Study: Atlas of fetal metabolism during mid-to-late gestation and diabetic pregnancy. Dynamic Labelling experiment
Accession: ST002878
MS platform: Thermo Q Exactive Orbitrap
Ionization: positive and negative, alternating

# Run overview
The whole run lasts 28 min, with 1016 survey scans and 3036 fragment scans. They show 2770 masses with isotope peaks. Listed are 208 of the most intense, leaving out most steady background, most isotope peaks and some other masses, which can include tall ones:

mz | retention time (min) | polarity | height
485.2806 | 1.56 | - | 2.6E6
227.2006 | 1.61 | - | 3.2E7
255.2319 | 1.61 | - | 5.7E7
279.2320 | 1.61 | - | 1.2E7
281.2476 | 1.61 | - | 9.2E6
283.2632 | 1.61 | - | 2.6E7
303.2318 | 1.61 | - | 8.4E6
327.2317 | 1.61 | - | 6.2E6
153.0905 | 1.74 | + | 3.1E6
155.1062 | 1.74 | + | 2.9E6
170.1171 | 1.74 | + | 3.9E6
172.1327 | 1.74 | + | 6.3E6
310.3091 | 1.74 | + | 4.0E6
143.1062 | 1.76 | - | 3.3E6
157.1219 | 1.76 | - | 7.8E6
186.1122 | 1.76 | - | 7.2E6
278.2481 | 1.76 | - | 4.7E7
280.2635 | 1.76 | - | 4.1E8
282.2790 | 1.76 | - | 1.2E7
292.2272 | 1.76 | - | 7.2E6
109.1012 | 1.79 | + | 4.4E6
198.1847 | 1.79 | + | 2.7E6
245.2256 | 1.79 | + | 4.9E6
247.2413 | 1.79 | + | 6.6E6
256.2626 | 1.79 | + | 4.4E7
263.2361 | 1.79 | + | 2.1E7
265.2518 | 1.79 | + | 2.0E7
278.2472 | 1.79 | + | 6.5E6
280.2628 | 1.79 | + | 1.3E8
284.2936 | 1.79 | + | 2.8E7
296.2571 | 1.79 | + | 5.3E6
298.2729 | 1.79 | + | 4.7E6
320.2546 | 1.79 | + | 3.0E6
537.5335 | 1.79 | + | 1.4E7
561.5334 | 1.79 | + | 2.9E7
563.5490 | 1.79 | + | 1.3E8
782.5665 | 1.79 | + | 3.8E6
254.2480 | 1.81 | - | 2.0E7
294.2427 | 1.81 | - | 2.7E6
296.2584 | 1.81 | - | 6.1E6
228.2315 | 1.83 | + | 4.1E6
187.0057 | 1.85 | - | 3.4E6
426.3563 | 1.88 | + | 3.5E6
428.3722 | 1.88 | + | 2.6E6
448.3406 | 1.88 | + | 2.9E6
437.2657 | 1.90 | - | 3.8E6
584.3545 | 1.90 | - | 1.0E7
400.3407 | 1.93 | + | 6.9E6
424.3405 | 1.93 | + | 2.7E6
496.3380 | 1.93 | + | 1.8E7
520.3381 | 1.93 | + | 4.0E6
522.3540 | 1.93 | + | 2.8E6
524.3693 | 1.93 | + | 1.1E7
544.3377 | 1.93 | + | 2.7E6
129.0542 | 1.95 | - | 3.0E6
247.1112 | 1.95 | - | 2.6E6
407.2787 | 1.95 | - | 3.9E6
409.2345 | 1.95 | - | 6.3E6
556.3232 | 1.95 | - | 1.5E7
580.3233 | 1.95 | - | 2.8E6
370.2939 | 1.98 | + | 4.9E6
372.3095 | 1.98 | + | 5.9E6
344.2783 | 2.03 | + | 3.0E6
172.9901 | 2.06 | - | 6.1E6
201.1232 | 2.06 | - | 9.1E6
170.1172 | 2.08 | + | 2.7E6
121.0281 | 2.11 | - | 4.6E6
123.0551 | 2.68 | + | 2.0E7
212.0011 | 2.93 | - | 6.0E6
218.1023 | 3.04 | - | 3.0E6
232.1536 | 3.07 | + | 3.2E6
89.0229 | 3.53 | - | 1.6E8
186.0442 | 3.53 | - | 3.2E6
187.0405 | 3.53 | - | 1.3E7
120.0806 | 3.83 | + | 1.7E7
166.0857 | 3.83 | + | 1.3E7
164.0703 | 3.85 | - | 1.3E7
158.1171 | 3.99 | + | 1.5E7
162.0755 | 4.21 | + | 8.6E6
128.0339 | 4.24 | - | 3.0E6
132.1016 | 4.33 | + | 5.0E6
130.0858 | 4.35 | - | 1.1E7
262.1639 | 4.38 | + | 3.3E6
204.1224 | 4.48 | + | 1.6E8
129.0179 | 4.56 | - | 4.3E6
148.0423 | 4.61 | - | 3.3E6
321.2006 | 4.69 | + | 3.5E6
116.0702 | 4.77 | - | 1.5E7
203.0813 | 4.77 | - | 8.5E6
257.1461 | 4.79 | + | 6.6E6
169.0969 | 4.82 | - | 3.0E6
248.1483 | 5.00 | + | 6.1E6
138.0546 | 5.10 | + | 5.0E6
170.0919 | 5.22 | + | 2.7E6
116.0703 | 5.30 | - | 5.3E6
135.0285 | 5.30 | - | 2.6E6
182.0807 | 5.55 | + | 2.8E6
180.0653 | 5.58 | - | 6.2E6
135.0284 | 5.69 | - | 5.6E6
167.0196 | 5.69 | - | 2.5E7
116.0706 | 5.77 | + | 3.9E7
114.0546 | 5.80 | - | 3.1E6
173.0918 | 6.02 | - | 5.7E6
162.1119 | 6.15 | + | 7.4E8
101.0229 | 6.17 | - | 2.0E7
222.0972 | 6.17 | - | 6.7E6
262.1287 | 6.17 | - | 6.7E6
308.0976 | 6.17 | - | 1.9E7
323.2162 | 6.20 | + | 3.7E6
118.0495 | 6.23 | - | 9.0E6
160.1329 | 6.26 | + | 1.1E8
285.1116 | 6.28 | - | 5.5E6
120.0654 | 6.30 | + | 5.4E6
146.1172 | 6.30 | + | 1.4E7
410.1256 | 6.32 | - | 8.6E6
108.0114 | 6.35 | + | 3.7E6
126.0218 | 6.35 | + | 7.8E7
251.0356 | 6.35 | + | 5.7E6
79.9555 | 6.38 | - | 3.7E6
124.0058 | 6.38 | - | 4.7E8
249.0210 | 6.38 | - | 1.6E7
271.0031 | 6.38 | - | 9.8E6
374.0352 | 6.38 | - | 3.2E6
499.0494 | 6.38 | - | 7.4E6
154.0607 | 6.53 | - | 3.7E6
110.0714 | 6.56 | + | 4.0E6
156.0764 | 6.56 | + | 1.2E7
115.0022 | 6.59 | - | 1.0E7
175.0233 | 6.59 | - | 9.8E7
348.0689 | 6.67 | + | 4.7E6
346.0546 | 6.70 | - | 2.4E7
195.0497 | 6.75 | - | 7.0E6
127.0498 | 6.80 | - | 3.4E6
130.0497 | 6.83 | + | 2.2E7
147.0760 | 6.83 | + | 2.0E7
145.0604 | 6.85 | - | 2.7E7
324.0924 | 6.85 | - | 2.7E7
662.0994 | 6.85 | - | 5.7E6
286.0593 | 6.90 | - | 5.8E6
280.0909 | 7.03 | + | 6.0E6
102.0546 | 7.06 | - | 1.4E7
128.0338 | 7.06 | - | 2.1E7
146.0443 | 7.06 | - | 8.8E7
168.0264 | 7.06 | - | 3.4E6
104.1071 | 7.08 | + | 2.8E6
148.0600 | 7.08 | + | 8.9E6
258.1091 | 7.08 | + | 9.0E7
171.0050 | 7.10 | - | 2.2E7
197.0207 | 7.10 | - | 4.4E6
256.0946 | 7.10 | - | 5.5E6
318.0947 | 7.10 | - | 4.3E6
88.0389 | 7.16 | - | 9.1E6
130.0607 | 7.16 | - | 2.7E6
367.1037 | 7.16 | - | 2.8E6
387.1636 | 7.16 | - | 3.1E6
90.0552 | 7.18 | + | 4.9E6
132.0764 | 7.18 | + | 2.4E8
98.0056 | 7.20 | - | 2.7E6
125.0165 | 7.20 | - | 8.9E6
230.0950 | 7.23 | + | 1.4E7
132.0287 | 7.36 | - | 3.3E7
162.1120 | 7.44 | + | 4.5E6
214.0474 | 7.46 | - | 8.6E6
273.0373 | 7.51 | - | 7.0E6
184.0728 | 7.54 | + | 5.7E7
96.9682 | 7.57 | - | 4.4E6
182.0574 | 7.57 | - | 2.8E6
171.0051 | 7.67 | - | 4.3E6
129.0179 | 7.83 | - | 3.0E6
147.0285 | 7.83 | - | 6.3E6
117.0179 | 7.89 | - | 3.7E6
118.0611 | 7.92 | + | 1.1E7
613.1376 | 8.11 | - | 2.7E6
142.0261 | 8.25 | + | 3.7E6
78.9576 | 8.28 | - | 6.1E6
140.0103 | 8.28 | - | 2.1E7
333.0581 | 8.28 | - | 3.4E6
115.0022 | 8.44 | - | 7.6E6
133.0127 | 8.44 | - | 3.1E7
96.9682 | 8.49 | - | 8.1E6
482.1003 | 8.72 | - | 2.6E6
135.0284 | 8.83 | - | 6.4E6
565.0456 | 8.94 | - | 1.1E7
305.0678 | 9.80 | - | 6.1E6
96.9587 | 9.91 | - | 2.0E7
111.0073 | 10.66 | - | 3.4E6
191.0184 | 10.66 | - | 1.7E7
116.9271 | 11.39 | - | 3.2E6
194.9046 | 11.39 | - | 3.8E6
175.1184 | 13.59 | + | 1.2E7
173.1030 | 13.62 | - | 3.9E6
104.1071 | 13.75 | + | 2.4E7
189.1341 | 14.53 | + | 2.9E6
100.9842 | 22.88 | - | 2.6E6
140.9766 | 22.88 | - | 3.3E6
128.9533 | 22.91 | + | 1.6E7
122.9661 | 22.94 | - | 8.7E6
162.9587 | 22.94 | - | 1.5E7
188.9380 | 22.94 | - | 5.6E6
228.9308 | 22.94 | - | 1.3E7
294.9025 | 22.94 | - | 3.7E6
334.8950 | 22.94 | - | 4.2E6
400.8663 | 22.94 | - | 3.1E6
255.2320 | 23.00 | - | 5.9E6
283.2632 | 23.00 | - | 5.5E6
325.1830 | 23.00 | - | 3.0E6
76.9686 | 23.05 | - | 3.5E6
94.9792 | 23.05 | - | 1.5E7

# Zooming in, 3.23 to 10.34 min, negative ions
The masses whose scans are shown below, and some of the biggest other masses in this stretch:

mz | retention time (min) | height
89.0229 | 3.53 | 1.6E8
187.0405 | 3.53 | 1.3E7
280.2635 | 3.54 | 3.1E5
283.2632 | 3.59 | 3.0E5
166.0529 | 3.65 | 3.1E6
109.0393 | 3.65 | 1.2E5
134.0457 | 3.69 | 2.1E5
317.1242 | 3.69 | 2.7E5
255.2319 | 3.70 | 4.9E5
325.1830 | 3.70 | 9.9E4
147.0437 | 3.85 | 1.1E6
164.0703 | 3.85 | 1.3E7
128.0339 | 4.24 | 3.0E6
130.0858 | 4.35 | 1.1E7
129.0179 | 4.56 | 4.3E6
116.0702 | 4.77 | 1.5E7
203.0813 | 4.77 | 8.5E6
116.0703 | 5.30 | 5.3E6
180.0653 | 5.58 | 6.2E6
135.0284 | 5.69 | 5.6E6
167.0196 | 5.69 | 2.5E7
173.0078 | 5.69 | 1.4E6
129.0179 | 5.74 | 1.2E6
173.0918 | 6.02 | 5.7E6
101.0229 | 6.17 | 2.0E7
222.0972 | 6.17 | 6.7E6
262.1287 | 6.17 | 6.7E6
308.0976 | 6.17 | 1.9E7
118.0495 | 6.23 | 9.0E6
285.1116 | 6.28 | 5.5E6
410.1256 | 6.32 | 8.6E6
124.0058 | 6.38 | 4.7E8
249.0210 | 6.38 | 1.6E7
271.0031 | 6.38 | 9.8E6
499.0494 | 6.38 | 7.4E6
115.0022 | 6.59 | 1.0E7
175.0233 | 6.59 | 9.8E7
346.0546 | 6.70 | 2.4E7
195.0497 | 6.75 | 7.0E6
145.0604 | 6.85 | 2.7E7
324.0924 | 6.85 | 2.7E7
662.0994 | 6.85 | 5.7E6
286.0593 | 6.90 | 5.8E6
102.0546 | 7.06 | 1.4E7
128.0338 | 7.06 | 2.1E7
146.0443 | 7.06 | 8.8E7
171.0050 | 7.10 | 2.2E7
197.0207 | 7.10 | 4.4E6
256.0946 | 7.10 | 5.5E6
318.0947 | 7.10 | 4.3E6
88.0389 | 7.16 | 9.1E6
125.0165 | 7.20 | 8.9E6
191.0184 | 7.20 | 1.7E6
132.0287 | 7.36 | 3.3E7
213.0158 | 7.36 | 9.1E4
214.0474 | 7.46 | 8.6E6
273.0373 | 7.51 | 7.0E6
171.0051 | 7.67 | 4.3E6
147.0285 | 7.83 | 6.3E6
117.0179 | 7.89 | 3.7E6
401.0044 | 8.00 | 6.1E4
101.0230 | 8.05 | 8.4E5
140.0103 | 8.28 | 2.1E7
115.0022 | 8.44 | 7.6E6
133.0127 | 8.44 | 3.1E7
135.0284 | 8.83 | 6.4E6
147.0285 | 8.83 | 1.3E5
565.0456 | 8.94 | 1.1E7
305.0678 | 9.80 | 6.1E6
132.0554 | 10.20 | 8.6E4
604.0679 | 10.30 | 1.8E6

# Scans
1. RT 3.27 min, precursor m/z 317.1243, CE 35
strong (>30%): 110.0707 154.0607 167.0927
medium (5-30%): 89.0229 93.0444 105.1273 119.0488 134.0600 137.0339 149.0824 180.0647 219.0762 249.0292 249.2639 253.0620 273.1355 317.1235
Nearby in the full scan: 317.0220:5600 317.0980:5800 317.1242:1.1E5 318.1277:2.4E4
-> Ion formula C15H17N4O4-; adduct and structure open.

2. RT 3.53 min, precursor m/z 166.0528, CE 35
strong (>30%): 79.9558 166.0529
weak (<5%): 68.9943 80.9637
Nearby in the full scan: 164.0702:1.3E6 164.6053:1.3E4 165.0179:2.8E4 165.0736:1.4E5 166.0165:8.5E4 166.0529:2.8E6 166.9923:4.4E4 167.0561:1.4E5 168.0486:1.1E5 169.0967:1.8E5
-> Likely inorganic or metal-containing ion. This scan alone may not settle the call.

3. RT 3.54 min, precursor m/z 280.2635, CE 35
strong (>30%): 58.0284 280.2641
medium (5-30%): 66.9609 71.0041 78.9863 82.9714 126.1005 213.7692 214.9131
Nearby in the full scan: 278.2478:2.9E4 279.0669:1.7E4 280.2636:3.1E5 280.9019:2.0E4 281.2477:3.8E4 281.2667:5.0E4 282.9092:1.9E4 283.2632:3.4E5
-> Ion formula probably C18H34NO-.

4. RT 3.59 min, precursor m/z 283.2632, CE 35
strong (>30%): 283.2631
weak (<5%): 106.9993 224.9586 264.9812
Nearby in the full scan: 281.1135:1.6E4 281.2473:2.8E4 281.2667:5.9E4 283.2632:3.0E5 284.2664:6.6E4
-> Ion formula C18H35O2-; adduct and structure open.

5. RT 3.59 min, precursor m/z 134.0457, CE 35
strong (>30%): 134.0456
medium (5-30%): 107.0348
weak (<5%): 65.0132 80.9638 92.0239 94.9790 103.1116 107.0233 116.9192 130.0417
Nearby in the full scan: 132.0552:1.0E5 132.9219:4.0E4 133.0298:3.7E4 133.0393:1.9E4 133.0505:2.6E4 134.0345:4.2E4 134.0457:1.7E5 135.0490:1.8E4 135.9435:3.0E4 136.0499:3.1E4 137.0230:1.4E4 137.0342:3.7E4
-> Mass differences fit HCN to 107.0348. Low-mass fragments fit 107.0348 C3H7O4-. Candidate ion formulas, none certain: C4H8NO4-, score 0.41.

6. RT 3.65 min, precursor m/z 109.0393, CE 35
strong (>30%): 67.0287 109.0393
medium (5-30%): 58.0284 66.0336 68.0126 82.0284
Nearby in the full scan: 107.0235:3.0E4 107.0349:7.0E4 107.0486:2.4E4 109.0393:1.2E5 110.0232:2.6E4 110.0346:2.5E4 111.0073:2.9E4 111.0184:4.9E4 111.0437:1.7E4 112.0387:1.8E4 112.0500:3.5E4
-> Mass differences fit HCN to 82.0284, C2H2O to 67.0287.

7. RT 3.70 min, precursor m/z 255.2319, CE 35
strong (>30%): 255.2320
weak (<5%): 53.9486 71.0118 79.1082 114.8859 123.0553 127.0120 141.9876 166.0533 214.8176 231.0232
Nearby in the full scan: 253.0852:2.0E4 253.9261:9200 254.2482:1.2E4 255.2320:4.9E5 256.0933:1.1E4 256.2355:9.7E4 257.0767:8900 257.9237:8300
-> Ion formula probably C16H31O2-.

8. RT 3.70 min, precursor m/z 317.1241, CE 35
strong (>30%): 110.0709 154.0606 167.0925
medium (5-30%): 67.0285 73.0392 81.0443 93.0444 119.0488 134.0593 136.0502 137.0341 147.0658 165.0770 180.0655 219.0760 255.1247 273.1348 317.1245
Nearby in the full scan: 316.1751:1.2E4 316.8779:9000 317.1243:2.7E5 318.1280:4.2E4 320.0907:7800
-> Ion formula C15H17N4O4-; adduct and structure open.

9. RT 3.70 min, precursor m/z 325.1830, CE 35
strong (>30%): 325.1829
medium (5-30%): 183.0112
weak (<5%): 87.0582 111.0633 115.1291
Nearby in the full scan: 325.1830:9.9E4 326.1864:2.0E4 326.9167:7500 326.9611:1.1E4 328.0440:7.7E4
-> Ion formula probably C18H29O3S-.
Annotated peaks: 325.1829 precursor; 183.0112 C8H7O3S- (C10H22 lost)

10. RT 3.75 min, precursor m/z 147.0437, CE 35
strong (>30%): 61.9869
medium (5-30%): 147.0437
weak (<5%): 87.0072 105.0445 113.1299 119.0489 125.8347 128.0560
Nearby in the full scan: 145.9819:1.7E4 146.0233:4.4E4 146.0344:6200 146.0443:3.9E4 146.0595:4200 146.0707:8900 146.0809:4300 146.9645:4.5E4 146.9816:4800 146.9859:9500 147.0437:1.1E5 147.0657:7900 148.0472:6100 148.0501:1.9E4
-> Ion formula C9H7O2-; adduct and structure open. This scan alone may not settle the call. Some main peaks are unassigned, so the spectrum may be mixed.

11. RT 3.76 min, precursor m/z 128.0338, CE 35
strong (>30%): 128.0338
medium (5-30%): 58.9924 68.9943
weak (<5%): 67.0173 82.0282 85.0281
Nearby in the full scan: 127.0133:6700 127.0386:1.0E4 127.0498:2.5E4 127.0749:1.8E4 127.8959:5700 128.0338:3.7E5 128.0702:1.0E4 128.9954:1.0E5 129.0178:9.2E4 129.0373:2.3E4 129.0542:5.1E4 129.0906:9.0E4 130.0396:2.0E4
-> Mass differences fit HNCO to 85.0281, CH2O2 to 82.0282.

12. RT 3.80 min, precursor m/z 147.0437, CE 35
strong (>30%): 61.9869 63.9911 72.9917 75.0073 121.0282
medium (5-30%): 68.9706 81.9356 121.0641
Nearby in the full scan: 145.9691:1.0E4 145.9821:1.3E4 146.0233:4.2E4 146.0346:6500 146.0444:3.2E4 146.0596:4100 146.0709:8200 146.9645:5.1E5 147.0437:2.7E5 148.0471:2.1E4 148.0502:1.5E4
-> Ion formula C9H7O2-; adduct and structure open. This scan alone may not settle the call. Some main peaks are unassigned, so the spectrum may be mixed. The spectrum may be mixed.

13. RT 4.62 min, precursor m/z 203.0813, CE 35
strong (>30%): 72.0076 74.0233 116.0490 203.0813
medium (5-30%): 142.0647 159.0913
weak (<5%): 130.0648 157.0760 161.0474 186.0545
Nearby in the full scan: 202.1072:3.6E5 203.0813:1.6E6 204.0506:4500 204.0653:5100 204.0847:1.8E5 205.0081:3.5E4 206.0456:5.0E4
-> Ion formula probably C11H11N2O2-. The call may need more than this one scan. Some main peaks are unassigned, so the spectrum may be mixed.

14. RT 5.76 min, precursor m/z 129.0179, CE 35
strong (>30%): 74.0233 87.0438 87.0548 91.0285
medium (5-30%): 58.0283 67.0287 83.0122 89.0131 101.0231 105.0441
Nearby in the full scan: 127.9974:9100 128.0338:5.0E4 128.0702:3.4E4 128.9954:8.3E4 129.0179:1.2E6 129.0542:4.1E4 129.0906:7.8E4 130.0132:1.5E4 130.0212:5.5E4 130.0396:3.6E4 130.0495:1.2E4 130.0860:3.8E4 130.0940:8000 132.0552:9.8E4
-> Mass differences fit CO to 101.0231, CH2O2 to 83.0122.

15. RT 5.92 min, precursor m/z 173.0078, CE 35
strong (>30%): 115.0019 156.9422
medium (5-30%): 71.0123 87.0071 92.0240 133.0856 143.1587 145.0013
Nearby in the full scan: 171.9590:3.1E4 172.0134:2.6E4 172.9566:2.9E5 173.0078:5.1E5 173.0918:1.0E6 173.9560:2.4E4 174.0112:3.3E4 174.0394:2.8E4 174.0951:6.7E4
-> C6H5O6-; most likely C6H6O6 as [M-H]-. No structure assigned. Some main peaks are unassigned, so the spectrum may be mixed. The spectrum may be mixed.

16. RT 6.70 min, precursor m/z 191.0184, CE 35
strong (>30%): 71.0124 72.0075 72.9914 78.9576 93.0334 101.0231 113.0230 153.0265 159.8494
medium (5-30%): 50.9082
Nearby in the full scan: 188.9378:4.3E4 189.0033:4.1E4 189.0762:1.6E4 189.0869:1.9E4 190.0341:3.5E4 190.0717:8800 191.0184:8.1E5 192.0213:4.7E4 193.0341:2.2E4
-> Ion formula C6H7O7-; adduct and structure open. This scan alone may not settle the call. Some main peaks are unassigned, so the spectrum may be mixed.

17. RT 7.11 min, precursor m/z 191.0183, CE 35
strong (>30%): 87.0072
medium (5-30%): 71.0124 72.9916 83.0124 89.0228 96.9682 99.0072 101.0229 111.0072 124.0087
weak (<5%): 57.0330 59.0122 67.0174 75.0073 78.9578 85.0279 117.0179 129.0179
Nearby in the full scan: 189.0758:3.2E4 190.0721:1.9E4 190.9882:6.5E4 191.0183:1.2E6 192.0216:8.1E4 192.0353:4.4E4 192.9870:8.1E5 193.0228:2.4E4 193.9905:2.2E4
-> Ion formula C6H7O7-; adduct and structure open. Some main peaks are unassigned, so the spectrum may be mixed.

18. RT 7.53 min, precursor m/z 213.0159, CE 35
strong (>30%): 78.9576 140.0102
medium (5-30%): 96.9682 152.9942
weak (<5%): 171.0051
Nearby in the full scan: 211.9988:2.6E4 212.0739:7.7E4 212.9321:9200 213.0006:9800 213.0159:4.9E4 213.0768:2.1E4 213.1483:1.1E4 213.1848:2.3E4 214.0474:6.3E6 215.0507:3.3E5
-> Ion formula probably C5H10O7P-. This scan alone may not settle the call. Some main peaks are unassigned, so the spectrum may be mixed. The spectrum may be mixed.

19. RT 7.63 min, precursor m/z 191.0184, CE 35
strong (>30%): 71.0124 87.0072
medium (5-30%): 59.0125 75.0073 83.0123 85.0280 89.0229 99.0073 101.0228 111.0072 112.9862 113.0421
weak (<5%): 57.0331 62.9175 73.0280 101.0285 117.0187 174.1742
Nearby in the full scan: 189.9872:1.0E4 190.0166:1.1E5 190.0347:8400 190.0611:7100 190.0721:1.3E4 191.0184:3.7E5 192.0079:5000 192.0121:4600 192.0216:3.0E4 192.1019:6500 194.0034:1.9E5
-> Ion formula C6H7O7-; adduct and structure open. Some main peaks are unassigned, so the spectrum may be mixed.

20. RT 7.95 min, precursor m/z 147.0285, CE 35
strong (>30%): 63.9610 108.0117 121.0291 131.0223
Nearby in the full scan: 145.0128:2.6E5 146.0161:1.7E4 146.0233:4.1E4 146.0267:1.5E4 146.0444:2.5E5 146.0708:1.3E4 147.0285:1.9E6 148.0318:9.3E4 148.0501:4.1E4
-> Ion formula probably C5H7O5-. This ion alone may not settle the call. Some main peaks are unassigned, so the spectrum may be mixed.

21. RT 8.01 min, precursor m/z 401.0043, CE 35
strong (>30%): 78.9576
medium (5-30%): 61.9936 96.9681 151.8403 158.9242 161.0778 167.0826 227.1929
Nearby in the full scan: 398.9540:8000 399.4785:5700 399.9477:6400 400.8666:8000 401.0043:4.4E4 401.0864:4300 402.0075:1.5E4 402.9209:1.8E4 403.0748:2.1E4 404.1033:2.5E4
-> Likely inorganic or metal-containing ion.

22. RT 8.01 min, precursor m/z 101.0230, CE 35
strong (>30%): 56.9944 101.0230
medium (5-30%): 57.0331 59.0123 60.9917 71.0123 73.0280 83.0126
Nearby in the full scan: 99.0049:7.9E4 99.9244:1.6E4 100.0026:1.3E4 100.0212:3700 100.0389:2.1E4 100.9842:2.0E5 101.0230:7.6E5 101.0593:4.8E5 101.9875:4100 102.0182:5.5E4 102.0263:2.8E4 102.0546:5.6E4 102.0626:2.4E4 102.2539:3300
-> Mass differences fit H2O to 83.0126, CO to 73.0280, CH2O to 71.0123, CO2 to 57.0331.

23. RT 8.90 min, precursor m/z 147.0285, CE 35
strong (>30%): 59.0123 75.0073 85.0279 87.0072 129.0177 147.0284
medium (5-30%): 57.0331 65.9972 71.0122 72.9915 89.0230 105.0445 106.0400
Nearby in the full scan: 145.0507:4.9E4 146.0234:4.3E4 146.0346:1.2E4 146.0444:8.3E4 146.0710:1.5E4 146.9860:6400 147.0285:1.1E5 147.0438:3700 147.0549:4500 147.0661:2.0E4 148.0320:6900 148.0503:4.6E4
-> Mass differences fit H2O to 129.0177, C2H4O2 to 87.0072.

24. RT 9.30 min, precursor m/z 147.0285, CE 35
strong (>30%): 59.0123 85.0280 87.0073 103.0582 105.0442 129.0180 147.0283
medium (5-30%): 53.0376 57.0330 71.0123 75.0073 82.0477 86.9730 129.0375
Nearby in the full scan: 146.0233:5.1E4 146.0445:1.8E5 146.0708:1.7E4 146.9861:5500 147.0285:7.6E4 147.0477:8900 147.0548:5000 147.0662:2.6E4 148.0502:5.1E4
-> Mass differences fit H2O to 129.0180, C2H4O2 to 87.0073.

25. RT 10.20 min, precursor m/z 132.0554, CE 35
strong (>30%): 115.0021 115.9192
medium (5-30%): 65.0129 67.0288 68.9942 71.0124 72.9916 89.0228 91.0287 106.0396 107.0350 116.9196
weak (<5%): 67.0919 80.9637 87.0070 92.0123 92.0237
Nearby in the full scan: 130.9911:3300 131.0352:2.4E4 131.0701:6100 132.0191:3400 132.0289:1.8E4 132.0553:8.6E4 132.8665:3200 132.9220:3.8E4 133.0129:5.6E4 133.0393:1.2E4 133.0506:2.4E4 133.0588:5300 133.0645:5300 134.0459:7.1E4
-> Ion formula probably C7H6N3-. The call may need more than this one scan. Some main peaks are unassigned, so the spectrum may be mixed.

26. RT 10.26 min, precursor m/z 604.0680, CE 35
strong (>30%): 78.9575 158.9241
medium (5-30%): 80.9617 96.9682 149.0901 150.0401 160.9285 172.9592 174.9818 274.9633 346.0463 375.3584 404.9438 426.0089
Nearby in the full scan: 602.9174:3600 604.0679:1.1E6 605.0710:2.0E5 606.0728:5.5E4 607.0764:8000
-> Ion formula C16H24N5O16P2-; adduct and structure open. This scan alone may not settle the call. Some main peaks are unassigned, so the spectrum may be mixed.

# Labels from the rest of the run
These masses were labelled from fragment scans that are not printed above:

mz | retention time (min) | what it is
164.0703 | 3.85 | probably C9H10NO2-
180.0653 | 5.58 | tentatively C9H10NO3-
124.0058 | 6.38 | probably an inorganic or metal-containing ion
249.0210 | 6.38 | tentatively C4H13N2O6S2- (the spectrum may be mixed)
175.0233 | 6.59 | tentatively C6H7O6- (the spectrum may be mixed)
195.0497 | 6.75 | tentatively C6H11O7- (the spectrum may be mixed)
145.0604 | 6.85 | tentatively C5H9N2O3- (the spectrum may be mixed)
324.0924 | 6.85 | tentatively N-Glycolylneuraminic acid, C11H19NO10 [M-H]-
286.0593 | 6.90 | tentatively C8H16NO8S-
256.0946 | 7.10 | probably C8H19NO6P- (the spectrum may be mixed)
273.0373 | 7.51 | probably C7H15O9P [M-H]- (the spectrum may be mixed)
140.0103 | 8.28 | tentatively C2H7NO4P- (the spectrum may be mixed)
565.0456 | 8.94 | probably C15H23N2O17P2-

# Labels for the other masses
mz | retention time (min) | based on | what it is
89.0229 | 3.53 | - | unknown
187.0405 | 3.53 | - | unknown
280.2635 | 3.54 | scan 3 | tentatively C18H34NO-
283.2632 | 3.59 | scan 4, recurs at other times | probably C18H35O2- (perhaps background, or a peak's tail)
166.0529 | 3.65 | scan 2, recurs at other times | probably an inorganic or metal-containing ion (perhaps background, or a peak's tail)
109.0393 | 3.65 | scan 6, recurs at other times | unknown (perhaps background, or a peak's tail)
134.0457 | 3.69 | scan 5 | unknown
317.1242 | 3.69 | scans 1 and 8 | probably C15H17N4O4-
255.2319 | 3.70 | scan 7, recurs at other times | tentatively C16H31O2- (perhaps background, or a peak's tail)
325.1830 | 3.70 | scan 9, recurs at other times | tentatively C18H29O3S- (perhaps background, or a peak's tail)
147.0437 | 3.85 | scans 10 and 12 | probably C9H7O2- (the spectrum may be mixed)
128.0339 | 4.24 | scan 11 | unknown
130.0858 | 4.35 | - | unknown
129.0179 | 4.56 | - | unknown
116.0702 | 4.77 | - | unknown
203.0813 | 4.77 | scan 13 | tentatively C11H11N2O2- (the spectrum may be mixed)
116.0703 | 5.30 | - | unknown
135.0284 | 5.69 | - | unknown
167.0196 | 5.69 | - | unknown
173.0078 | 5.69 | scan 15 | probably C6H6O6 [M-H]- (the spectrum may be mixed)
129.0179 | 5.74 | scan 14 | unknown
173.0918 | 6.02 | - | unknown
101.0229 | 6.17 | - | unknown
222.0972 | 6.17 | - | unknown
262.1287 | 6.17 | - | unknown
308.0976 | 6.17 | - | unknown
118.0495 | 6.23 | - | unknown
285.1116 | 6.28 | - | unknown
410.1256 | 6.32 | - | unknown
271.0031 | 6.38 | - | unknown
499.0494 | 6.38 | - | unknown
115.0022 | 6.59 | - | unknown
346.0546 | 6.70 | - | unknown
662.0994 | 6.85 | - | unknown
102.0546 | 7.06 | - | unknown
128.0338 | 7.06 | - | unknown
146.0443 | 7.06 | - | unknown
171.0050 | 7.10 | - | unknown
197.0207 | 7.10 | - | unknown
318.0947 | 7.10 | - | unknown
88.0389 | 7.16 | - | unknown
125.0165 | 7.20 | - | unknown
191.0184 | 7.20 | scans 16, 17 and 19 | probably C6H7O7- (the spectrum may be mixed)
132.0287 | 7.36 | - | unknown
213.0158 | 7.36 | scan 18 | tentatively C5H10O7P- (the spectrum may be mixed)
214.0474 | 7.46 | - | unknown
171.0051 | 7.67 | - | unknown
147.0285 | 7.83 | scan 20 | tentatively C5H7O5- (the spectrum may be mixed)
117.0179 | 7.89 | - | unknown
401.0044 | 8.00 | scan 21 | probably an inorganic or metal-containing ion
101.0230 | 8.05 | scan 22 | unknown
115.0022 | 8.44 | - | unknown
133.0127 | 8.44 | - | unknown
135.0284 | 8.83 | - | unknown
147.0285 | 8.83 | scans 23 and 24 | unknown
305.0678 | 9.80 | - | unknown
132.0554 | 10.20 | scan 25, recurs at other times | tentatively C7H6N3- (the spectrum may be mixed) (perhaps background, or a peak's tail)
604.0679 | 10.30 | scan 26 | probably C16H24N5O16P2- (the spectrum may be mixed)